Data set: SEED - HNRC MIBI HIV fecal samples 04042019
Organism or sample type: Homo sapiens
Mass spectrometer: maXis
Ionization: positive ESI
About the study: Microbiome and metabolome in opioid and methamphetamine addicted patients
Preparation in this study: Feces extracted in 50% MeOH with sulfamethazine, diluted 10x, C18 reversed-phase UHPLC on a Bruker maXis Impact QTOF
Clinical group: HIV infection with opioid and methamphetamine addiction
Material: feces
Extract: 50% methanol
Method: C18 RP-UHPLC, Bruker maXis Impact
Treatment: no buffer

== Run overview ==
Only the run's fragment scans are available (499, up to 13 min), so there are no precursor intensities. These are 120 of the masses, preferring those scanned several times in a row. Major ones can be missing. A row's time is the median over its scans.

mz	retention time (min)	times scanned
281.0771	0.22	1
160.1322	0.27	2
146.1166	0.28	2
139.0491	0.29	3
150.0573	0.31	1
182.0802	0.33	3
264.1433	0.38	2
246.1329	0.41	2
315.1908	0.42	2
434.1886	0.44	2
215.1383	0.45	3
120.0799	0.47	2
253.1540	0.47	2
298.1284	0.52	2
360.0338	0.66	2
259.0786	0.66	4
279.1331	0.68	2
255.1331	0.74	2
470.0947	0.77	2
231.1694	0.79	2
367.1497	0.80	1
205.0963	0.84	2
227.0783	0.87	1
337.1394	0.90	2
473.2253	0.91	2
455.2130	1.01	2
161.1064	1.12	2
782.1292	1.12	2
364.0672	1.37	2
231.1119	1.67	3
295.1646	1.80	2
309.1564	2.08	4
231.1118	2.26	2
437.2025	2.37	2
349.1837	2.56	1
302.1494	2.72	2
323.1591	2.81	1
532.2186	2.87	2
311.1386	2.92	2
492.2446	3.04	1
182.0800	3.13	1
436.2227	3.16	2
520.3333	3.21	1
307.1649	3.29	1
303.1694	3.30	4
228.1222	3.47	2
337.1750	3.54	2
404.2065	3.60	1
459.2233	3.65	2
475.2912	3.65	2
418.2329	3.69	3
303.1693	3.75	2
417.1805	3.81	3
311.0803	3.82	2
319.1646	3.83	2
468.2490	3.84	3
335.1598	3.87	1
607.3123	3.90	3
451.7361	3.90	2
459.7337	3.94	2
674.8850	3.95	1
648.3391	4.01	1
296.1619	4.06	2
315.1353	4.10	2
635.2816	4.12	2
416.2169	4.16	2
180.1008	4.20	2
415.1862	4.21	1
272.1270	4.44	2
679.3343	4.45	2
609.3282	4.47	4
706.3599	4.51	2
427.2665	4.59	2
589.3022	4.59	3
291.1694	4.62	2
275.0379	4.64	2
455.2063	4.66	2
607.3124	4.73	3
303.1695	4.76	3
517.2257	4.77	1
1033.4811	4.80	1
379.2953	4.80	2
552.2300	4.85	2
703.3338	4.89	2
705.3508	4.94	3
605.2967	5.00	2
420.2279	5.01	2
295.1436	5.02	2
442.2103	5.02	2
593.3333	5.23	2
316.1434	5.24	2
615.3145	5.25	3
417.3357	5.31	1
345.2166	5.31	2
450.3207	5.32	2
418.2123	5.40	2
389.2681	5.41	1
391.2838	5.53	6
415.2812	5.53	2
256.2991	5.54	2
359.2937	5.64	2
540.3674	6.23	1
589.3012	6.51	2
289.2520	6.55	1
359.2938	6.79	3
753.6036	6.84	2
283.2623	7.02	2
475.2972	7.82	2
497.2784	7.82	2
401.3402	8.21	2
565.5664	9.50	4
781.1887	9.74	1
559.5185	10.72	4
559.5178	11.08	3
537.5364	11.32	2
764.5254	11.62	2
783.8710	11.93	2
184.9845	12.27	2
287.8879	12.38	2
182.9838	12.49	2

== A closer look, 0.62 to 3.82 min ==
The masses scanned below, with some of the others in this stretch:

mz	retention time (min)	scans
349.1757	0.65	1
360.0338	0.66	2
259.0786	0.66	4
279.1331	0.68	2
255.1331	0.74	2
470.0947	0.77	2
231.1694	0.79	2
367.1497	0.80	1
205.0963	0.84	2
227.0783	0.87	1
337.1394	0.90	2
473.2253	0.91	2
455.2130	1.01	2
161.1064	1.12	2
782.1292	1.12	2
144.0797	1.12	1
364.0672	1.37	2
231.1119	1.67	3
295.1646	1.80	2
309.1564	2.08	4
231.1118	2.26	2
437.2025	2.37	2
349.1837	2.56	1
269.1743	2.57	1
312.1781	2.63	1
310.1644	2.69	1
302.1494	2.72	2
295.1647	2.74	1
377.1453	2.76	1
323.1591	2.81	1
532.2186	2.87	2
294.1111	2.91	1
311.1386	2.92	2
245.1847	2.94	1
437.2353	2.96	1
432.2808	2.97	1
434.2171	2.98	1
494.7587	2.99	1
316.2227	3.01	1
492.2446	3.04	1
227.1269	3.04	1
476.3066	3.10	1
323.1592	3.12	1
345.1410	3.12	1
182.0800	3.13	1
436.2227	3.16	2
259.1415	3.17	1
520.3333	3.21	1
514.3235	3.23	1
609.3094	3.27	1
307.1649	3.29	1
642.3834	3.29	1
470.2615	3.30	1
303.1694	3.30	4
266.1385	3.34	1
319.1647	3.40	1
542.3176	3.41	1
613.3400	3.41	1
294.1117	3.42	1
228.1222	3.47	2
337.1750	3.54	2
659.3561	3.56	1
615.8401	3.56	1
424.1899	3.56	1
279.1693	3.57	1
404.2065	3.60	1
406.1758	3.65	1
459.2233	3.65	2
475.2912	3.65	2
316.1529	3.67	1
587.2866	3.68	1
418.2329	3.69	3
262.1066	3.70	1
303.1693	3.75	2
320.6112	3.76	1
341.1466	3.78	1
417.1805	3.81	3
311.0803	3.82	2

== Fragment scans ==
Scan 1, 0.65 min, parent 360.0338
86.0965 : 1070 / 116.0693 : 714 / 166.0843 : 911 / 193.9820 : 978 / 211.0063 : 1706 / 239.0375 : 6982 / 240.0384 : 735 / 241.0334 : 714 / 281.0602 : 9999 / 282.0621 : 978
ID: [M+Na]+ of C8H15N7O2S3, probably famotidine, NC(N)=Nc1nc(CSCCC(N)=NS(N)(=O)=O)cs1.
Peak formulas, by exact mass: m/z 281.0602 C8H14N6NaS2+ (loss of HNO2S)
Possible structures for C8H15N7O2S3 [M+Na]+ (probability): famotidine, NC(N)=Nc1nc(CSCCC(N)=NS(N)(=O)=O)cs1: 0.76 | other: 0.24

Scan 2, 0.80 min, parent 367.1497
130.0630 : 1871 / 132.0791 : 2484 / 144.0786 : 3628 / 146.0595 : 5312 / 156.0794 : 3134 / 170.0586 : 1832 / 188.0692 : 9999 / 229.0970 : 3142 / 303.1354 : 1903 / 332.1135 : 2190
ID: Tentatively 1-beta-D-Glucopyranosyl-L-tryptophan, NC(Cc1cn(C2OC(CO)C(O)C(O)C2O)c2ccccc12)C(=O)O (C17H22N2O7, [M+H]+). Likely class: Nucleoside and nucleotide analogues.
Peak formulas, by exact mass: m/z 188.0692 C11H10NO2+ | m/z 170.0586 C11H8NO+ | m/z 156.0794 C11H10N+ | m/z 146.0595 C9H8NO+ | m/z 132.0791 C9H10N+
Possible structures for C17H22N2O7 [M+H]+ (probability): 1-beta-D-Glucopyranosyl-L-tryptophan, NC(Cc1cn(C2OC(CO)C(O)C(O)C2O)c2ccccc12)C(=O)O: 0.69 | Tryptophan 2-C-mannoside, NC(Cc1c(C2OC(CO)C(O)C(O)C2O)[nH]c2ccccc12)C(=O)O: 0.09 | other: 0.22

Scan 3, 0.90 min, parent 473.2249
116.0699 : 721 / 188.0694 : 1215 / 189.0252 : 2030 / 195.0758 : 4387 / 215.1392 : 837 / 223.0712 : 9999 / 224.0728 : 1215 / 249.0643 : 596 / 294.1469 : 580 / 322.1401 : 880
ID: By mass alone: 116.0699 C5H10NO2+.

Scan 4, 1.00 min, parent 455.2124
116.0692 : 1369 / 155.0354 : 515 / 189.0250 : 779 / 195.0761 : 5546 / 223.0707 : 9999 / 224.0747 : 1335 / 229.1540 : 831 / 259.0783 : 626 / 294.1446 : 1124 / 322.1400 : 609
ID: Ranked ion formulas (unconfirmed): C20H31N4O8+, score 0.10. By mass alone: 116.0692 C5H10NO2+.

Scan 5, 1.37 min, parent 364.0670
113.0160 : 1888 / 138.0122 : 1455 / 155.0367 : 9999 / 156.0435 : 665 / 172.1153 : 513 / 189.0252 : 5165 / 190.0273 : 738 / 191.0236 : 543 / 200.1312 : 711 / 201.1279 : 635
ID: Tentatively CC1N=C(CCSCc2csc(N=C(N)N)n2)NS(=O)(=O)N1 (C10H17N7O2S3, [M+H]+). Likely class: Azoles.
Peak formulas, by exact mass: m/z 189.0252 C5H9N4S2+ | m/z 155.0367 C5H7N4S+ | m/z 113.0160 C4H5N2S+
Possible structures for C10H17N7O2S3 [M+H]+ (probability): CC1N=C(CCSCc2csc(N=C(N)N)n2)NS(=O)(=O)N1: 0.62 | other: 0.38

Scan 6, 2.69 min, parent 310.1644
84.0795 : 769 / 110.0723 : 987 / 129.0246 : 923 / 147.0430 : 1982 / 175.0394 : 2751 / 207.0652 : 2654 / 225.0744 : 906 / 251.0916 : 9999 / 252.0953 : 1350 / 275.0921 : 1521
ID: Best ion formula, uncertain: C16H24NO5+. The call may need more than this one scan.

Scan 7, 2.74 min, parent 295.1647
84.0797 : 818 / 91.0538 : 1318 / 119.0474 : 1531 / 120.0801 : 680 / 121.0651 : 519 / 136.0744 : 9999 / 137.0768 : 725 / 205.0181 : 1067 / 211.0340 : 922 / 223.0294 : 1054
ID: Best ion formula, uncertain: C15H23N2O4+. This ion alone may not settle the call.
Peak formulas, by exact mass: m/z 136.0744 C8H10NO+ | m/z 120.0801 C8H10N+ | m/z 119.0474 C8H7O+ | m/z 91.0538 C7H7+ | m/z 84.0797 C5H10N+

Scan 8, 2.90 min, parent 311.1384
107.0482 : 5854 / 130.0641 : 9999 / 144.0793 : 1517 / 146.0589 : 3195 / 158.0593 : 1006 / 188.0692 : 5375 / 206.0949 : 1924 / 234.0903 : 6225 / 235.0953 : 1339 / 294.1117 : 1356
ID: [M+H]+ of C18H18N2O3; a weak lead is O=C(O)C(Cc1c[nH]c2ccccc12)NCc1ccc(O)cc1 or something close to it.
Peak formulas, by exact mass: m/z 294.1117 C18H16NO3+ (loss of NH3) | m/z 234.0903 C16H12NO+ (loss of C2H7NO2) | m/z 206.0949 C15H12N+ | m/z 188.0692 C11H10NO2+ | m/z 158.0593 C10H8NO+ | m/z 146.0589 C9H8NO+ | m/z 144.0793 C10H10N+ | m/z 130.0641 C9H8N+ | m/z 107.0482 C7H7O+
Possible structures for C18H18N2O3 [M+H]+ (probability): O=C(O)C(Cc1c[nH]c2ccccc12)NCc1ccc(O)cc1: 0.28 | O=C(O)C(Cc1c[nH]c2ccccc12)NCc1ccccc1O: 0.04 | other: 0.68

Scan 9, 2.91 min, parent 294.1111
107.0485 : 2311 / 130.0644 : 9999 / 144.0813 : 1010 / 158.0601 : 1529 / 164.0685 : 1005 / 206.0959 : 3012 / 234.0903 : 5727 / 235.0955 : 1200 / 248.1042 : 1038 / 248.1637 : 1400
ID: Appears at about the same time as scan 8, and together they fit one molecule, C18H18N2O3, as [M+H]+ there and [M+H-NH3]+ here. So this ion is probably C18H16NO3+.
Peak formulas, by exact mass: m/z 248.1042 C17H14NO+ (loss of CH2O2) | m/z 234.0903 C16H12NO+ (loss of C2H4O2) | m/z 206.0959 C15H12N+ (loss of C3H4O3) | m/z 164.0685 C9H10NO2+ | m/z 130.0644 C9H8N+ | m/z 107.0485 C7H7O+

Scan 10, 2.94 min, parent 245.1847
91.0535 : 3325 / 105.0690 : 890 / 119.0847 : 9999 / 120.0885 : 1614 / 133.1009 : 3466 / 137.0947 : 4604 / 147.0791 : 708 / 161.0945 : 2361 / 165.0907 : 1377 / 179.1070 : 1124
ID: Best ion formula, uncertain: C12H25N2O3+. The call may need more than this one scan.
Peak formulas, by exact mass: m/z 137.0947 C9H13O+ | m/z 133.1009 C10H13+ | m/z 119.0847 C9H11+ | m/z 105.0690 C8H9+ | m/z 91.0535 C7H7+

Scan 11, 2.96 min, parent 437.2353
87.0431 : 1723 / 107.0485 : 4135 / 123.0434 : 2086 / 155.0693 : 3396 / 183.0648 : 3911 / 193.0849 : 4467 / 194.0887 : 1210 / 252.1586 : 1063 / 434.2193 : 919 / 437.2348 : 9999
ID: Tentatively Nonaethylene glycol, OCCOCCOCCOCCOCCOCCOCCOCCOCCO (C18H38O10, [M+Na]+). Likely class: Organooxygen compounds. This ion alone may not settle the call.
Peak formulas, by exact mass: m/z 437.2348 C18H38NaO10+ (precursor) | m/z 193.0849 C11H13O3+ | m/z 183.0648 C9H11O4+ | m/z 155.0693 C8H11O3+ | m/z 123.0434 C7H7O2+ | m/z 107.0485 C7H7O+ | m/z 87.0431 C4H7O2+

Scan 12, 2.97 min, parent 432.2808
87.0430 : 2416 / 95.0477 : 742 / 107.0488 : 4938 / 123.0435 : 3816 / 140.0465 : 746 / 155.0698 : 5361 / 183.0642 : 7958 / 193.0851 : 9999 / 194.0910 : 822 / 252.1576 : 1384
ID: Appears at about the same time as scan 11, and the two masses fit one molecule, C18H38O10, as [M+Na]+ there and [M+NH4]+ here. [M+NH4]+ of C18H38O10, probably Nonaethylene glycol, OCCOCCOCCOCCOCCOCCOCCOCCOCCO.
Peak formulas, by exact mass: m/z 193.0851 C11H13O3+ | m/z 183.0642 C9H11O4+ | m/z 155.0698 C8H11O3+ | m/z 123.0435 C7H7O2+ | m/z 107.0488 C7H7O+ | m/z 95.0477 C6H7O+ | m/z 87.0430 C4H7O2+
Possible structures for C18H38O10 [M+NH4]+ (probability): Nonaethylene glycol, OCCOCCOCCOCCOCCOCCOCCOCCOCCO: 0.88 | other: 0.12

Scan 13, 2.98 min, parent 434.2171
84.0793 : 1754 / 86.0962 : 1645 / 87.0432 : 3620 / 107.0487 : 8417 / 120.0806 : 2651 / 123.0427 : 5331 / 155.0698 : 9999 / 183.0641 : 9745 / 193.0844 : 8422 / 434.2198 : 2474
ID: By mass alone: 155.0698 C8H11O3+, 120.0806 C8H10N+, 107.0487 C7H7O+, 87.0432 C4H7O2+, 86.0962 C5H12N+, 84.0793 C5H10N+. Often a marker: 120.0806 (phenylalanine immonium), 86.0962 (leucine or isoleucine immonium), 84.0793 (lysine or pipecolate immonium); isomers are possible.

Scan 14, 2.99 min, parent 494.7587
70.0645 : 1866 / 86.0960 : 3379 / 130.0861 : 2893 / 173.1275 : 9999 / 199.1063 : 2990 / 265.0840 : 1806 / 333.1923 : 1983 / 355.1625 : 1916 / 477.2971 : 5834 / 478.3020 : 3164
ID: By mass alone: 130.0861 C6H12NO2+, 86.0960 C5H12N+, 70.0645 C4H8N+. Often a marker: 86.0960 (leucine or isoleucine immonium), 70.0645 (proline immonium); isomers are possible.

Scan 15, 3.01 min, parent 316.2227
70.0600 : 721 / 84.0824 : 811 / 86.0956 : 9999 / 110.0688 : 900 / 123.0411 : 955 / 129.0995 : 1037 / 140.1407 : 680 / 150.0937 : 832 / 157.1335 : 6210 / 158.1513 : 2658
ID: Likely formula C15H29N3O4 ([M+H]+, ion C15H30N3O4+). This scan alone may not settle the call.
Peak formulas, by exact mass: m/z 86.0956 C5H12N+
Possible structures for C15H29N3O4 [M+H]+ (probability): Leu-Ala-Leu, CC(C)CC(N)C(=O)NC(C)C(=O)NC(CC(C)C)C(=O)O: 0.12 | other: 0.88

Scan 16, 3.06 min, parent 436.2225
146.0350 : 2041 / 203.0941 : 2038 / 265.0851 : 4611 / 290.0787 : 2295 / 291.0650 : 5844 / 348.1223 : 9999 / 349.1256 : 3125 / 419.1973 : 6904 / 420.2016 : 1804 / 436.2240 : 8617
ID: Not annotated.

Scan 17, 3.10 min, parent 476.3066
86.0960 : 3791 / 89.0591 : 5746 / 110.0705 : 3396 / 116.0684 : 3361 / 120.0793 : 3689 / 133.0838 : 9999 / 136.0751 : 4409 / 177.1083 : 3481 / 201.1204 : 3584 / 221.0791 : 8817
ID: Best ion formula, uncertain: C20H46NO11+. This scan alone may not settle the call.

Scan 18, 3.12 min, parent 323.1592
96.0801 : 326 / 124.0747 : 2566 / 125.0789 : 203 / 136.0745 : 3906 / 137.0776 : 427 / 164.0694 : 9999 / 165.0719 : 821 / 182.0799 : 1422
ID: Best ion formula, uncertain: C16H23N2O5+.
Peak formulas, by exact mass: m/z 182.0799 C9H12NO3+ | m/z 164.0694 C9H10NO2+ | m/z 136.0745 C8H10NO+ | m/z 124.0747 C7H10NO+

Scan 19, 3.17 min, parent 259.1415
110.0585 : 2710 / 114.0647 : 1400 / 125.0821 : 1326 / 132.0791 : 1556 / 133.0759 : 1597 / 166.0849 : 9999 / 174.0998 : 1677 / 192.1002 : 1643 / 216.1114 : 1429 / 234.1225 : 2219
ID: By mass alone: 132.0791 C9H10N+.

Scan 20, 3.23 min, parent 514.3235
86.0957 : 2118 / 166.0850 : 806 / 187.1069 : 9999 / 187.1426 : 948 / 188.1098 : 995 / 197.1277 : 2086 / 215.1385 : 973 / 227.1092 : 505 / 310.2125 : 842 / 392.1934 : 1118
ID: Best ion formula, uncertain: C24H44N5O7+.
Peak formulas, by exact mass: m/z 215.1385 C10H19N2O3+ | m/z 197.1277 C10H17N2O2+ | m/z 187.1426 C9H19N2O2+ | m/z 187.1069 C8H15N2O3+ | m/z 166.0850 C9H12NO2+ | m/z 86.0957 C5H12N+

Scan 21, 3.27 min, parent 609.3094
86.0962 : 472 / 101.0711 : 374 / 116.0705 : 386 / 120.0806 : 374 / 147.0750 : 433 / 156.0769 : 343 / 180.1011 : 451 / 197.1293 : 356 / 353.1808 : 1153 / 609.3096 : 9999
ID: By mass alone: 147.0750 C5H11N2O3+, 120.0806 C8H10N+, 116.0705 C5H10NO2+, 101.0711 C4H9N2O+, 86.0962 C5H12N+. Often a marker: 120.0806 (phenylalanine immonium), 86.0962 (leucine or isoleucine immonium); isomers are possible.

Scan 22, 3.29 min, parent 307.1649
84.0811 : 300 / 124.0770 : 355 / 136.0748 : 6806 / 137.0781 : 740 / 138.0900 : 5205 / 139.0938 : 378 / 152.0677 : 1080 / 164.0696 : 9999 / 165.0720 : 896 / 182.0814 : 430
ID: Ion formula C16H23N2O4+; adduct and structure open. This scan alone may not settle the call.
Peak formulas, by exact mass: m/z 164.0696 C9H10NO2+ | m/z 138.0900 C8H12NO+ | m/z 136.0748 C8H10NO+

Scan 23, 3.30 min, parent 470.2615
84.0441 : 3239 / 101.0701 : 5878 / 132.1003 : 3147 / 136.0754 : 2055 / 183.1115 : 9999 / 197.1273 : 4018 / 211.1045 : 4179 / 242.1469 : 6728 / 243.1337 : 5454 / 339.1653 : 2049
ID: Likely formula C21H35N5O7 ([M+H]+, ion C21H36N5O7+).
Peak formulas, by exact mass: m/z 243.1337 C11H19N2O4+ | m/z 242.1469 C11H20N3O3+ | m/z 197.1273 C10H17N2O2+ | m/z 183.1115 C9H15N2O2+ | m/z 136.0754 C8H10NO+ | m/z 132.1003 C6H14NO2+ | m/z 101.0701 C4H9N2O+ | m/z 84.0441 C4H6NO+
Possible structures for C21H35N5O7 [M+H]+ (probability): CC(C)CC(NC(=O)C(CCC(N)=O)NC(=O)C(NC(=O)C1CCC(=O)N1)C(C)C)C(=O)O (in silico): 0.08 | CCC(C)C(NC(=O)C(CCC(N)=O)NC(=O)C(NC(=O)C1CCC(=O)N1)C(C)C)C(=O)O (in silico): 0.07 | other: 0.85

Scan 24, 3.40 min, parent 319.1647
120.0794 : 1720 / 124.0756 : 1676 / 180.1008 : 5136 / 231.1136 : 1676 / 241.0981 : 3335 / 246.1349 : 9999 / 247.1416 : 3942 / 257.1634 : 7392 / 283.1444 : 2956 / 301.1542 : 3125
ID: Best ion formula, uncertain: C17H23N2O4+.
Peak formulas, by exact mass: m/z 301.1542 C17H21N2O3+ (loss of H2O) | m/z 257.1634 C16H21N2O+ (loss of CH2O3) | m/z 247.1416 C14H19N2O2+ (loss of C3H4O2) | m/z 246.1349 C14H18N2O2+• | m/z 180.1008 C10H14NO2+ | m/z 124.0756 C7H10NO+ | m/z 120.0794 C8H10N+

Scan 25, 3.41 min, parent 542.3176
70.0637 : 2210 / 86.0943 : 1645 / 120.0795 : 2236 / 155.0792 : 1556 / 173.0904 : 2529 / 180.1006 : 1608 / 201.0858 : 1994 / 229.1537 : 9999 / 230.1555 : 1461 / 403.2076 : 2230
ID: Best ion formula, uncertain: C25H44N5O8+.
Peak formulas, by exact mass: m/z 229.1537 C11H21N2O3+ | m/z 201.0858 C8H13N2O4+ | m/z 180.1006 C10H14NO2+ | m/z 173.0904 C7H13N2O3+ | m/z 155.0792 C5H9N5O+• | m/z 120.0795 C8H10N+ | m/z 70.0637 C4H8N+
Possible structures for C25H43N5O8 [M+H]+ (probability): CCC(C)C(NC(=O)C(CCC(=O)O)NC(=O)C(C)N)C(=O)N1CCCC1C(=O)NC(CC(C)C)C(=O)O (in silico): 0.06 | CCC(C)C(NC(=O)C(CCC(=O)O)NC(=O)C(C)N)C(=O)NC(CC(C)C)C(=O)N1CCCC1C(=O)O (in silico): 0.05 | CC(C)CC(N)C(=O)NC(C)C(=O)NC(CCC(=O)O)C(=O)N1CCCC1C(=O)NC(CC(C)C)C(=O)O (in silico): 0.03 | other: 0.86

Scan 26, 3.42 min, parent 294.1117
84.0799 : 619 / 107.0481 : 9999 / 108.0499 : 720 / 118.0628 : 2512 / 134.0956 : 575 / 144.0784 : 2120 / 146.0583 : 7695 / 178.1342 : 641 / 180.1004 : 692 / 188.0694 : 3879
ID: Best ion formula, uncertain: C18H16NO3+.
Peak formulas, by exact mass: m/z 188.0694 C11H10NO2+ | m/z 146.0583 C9H8NO+ | m/z 107.0481 C7H7O+

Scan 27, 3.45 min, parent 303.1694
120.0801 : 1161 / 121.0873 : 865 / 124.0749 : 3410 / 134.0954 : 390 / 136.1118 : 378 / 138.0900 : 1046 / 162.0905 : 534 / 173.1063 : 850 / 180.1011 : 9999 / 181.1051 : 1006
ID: Best ion formula, uncertain: C17H23N2O3+.
Peak formulas, by exact mass: m/z 180.1011 C10H14NO2+ | m/z 173.1063 C11H13N2+ | m/z 162.0905 C10H12NO+ | m/z 138.0900 C8H12NO+ | m/z 124.0749 C7H10NO+ | m/z 120.0801 C8H10N+

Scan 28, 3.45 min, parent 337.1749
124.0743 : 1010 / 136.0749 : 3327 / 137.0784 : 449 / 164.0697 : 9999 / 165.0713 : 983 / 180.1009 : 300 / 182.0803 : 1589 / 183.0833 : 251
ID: Best ion formula, uncertain: C17H25N2O5+.
Peak formulas, by exact mass: m/z 182.0803 C9H12NO3+ | m/z 164.0697 C9H10NO2+ | m/z 136.0749 C8H10NO+ | m/z 124.0743 C7H10NO+

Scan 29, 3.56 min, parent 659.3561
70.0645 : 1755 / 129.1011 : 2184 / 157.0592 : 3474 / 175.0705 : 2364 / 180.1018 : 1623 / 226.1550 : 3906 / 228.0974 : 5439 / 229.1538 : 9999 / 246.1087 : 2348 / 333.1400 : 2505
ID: By mass alone: 157.0592 C6H9N2O3+, 70.0645 C4H8N+. Often a marker: 70.0645 (proline immonium); isomers are possible.

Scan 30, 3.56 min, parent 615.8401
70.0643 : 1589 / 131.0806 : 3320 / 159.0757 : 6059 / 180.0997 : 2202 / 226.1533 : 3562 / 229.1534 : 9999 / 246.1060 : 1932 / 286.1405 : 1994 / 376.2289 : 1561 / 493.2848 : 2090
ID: By mass alone: 131.0806 C5H11N2O2+, 70.0643 C4H8N+. Often a marker: 70.0643 (proline immonium); isomers are possible.

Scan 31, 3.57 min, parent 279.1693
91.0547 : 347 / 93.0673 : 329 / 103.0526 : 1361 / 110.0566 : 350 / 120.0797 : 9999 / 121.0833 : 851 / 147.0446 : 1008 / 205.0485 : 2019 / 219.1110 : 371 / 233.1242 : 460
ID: Likely formula C15H22N2O3 ([M+H]+, ion C15H23N2O3+). Likely class: Carboxylic acids and derivatives. This scan alone may not settle the call.
Peak formulas, by exact mass: m/z 120.0797 C8H10N+ | m/z 103.0526 C8H7+
Possible structures for C15H22N2O3 [M+H]+ (probability): H-Phe-Leu-OH, CC(C)CC(NC(=O)C(N)Cc1ccccc1)C(=O)O: 0.10 | other: 0.90

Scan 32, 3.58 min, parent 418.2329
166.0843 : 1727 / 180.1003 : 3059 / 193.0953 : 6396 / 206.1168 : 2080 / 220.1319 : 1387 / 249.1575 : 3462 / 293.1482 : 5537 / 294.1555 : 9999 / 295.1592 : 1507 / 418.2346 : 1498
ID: Ranked ion formulas (unconfirmed): C22H32N3O5+, score 0.24.

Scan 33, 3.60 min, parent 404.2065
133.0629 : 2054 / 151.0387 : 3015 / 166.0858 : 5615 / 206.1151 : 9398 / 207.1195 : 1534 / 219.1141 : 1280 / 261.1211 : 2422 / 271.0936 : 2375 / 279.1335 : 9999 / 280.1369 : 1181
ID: By mass alone: 166.0858 C9H12NO2+.

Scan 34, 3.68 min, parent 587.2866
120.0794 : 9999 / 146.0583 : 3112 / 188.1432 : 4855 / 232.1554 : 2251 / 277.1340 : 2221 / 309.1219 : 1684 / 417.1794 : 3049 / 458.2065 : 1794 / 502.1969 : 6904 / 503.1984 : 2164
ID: Likely formula C33H38N4O6 ([M+H]+, ion C33H39N4O6+).
Peak formulas, by exact mass: m/z 417.1794 C25H25N2O4+ | m/z 309.1219 C18H17N2O3+ | m/z 232.1554 C14H20N2O+• | m/z 146.0583 C9H8NO+ | m/z 120.0794 C8H10N+

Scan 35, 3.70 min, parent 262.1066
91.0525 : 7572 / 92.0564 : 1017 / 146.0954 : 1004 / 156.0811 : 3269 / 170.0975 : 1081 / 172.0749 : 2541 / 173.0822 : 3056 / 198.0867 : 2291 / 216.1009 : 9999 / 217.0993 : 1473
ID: Precursor loses CH2O2 to 216.1009. By mass alone: 146.0954 C10H12N+.

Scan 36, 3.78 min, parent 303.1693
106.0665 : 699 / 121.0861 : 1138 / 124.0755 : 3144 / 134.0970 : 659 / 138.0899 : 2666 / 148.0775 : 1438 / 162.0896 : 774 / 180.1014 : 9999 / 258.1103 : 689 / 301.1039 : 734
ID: Best ion formula, uncertain: C17H23N2O3+.
Peak formulas, by exact mass: m/z 258.1103 C15H16NO3+ (loss of C2H7N) | m/z 180.1014 C10H14NO2+ | m/z 162.0896 C10H12NO+ | m/z 138.0899 C8H12NO+ | m/z 124.0755 C7H10NO+ | m/z 121.0861 C5H13O3+

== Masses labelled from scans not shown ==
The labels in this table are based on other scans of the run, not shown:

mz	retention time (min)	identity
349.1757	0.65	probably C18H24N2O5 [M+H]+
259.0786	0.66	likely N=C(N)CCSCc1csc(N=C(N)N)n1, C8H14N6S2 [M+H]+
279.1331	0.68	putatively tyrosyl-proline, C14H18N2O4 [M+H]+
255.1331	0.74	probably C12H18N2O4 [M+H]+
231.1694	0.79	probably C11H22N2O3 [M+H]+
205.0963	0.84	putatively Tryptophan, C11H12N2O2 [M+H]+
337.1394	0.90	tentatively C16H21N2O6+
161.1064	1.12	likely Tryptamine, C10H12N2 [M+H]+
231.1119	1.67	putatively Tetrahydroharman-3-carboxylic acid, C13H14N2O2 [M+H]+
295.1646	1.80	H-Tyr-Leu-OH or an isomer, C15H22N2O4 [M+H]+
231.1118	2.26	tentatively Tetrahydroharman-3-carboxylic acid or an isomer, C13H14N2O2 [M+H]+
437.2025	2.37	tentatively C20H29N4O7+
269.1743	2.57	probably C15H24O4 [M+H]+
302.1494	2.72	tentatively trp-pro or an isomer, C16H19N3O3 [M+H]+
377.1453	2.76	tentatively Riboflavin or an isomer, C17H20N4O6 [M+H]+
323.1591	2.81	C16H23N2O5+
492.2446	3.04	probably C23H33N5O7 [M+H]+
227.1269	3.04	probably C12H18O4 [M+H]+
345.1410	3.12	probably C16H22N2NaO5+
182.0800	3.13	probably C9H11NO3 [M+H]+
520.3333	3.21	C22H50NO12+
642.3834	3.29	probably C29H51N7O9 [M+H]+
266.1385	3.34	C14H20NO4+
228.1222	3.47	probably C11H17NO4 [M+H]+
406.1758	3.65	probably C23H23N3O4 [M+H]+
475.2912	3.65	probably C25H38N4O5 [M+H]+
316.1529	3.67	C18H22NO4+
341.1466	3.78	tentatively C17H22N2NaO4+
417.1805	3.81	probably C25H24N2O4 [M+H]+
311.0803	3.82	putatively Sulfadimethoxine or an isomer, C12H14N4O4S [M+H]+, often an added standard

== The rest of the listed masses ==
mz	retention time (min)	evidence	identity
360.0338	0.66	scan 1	likely famotidine, C8H15N7O2S3 [M+Na]+
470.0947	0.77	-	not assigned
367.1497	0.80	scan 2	tentatively 1-beta-D-Glucopyranosyl-L-tryptophan, C17H22N2O7 [M+H]+
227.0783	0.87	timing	probably [M+Na]+ of the molecule that gives 205.0963 (putatively Tryptophan)
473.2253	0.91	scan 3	not assigned
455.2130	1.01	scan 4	not assigned
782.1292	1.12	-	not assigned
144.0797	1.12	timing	probably [M+H-NH3]+ of the molecule that gives 161.1064 (likely Tryptamine)
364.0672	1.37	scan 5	tentatively CC1N=C(CCSCc2csc(N=C(N)N)n2)NS(=O)(=O)N1, C10H17N7O2S3 [M+H]+
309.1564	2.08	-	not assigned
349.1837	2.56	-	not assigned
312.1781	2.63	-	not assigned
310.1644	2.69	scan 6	tentatively C16H24NO5+
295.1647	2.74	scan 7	tentatively C15H23N2O4+
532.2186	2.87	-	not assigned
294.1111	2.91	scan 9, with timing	probably [M+H-NH3]+ of the molecule that gives 311.1386 (tentatively O=C(O)C(Cc1c[nH]c2ccccc12)NCc1ccc(O)cc1 or an isomer)
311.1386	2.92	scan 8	tentatively O=C(O)C(Cc1c[nH]c2ccccc12)NCc1ccc(O)cc1 or an isomer, C18H18N2O3 [M+H]+
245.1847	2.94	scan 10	tentatively C12H25N2O3+
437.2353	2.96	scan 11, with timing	probably [M+Na]+ of the molecule that gives 432.2808 (likely Nonaethylene glycol), usually a lab contaminant
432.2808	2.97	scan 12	likely Nonaethylene glycol, C18H38O10 [M+NH4]+, usually a lab contaminant
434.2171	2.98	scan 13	not assigned
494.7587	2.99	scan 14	not assigned
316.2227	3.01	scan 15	probably C15H29N3O4 [M+H]+
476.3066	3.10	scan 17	tentatively C20H46NO11+
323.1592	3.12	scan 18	tentatively C16H23N2O5+
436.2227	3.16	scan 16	not assigned
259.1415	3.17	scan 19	not assigned
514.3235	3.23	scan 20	tentatively C24H44N5O7+
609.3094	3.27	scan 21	not assigned
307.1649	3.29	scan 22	probably C16H23N2O4+
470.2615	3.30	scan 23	probably C21H35N5O7 [M+H]+
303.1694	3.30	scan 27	tentatively C17H23N2O3+
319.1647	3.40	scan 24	tentatively C17H23N2O4+
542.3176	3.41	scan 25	tentatively C25H44N5O8+
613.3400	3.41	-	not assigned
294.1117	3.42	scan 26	tentatively C18H16NO3+
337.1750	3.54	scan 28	tentatively C17H25N2O5+
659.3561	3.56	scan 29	not assigned
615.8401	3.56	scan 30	not assigned
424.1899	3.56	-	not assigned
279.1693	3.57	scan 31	probably C15H22N2O3 [M+H]+
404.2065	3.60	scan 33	not assigned
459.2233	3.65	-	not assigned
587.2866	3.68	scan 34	probably C33H38N4O6 [M+H]+
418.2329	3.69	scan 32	not assigned
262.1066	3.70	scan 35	not assigned
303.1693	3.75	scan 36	tentatively C17H23N2O3+
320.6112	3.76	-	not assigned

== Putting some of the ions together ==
- At 0.84 min, 2 masses probably come from one molecule, putatively Tryptophan (C11H12N2O2): 205.0963 [M+H]+ and 227.0783 [M+Na]+.
- At 1.12 min, 2 masses probably come from one molecule, likely Tryptamine (C10H12N2): 161.1064 [M+H]+ and 144.0797 [M+H-NH3]+.
- At 2.92 min, 2 masses probably come from one molecule, tentatively O=C(O)C(Cc1c[nH]c2ccccc12)NCc1ccc(O)cc1 or an isomer (C18H18N2O3): 311.1386 [M+H]+ and 294.1111 [M+H-NH3]+.
- At 2.97 min, 2 masses probably come from one molecule, likely Nonaethylene glycol (C18H38O10), usually a lab contaminant: 432.2808 [M+NH4]+ and 437.2353 [M+Na]+.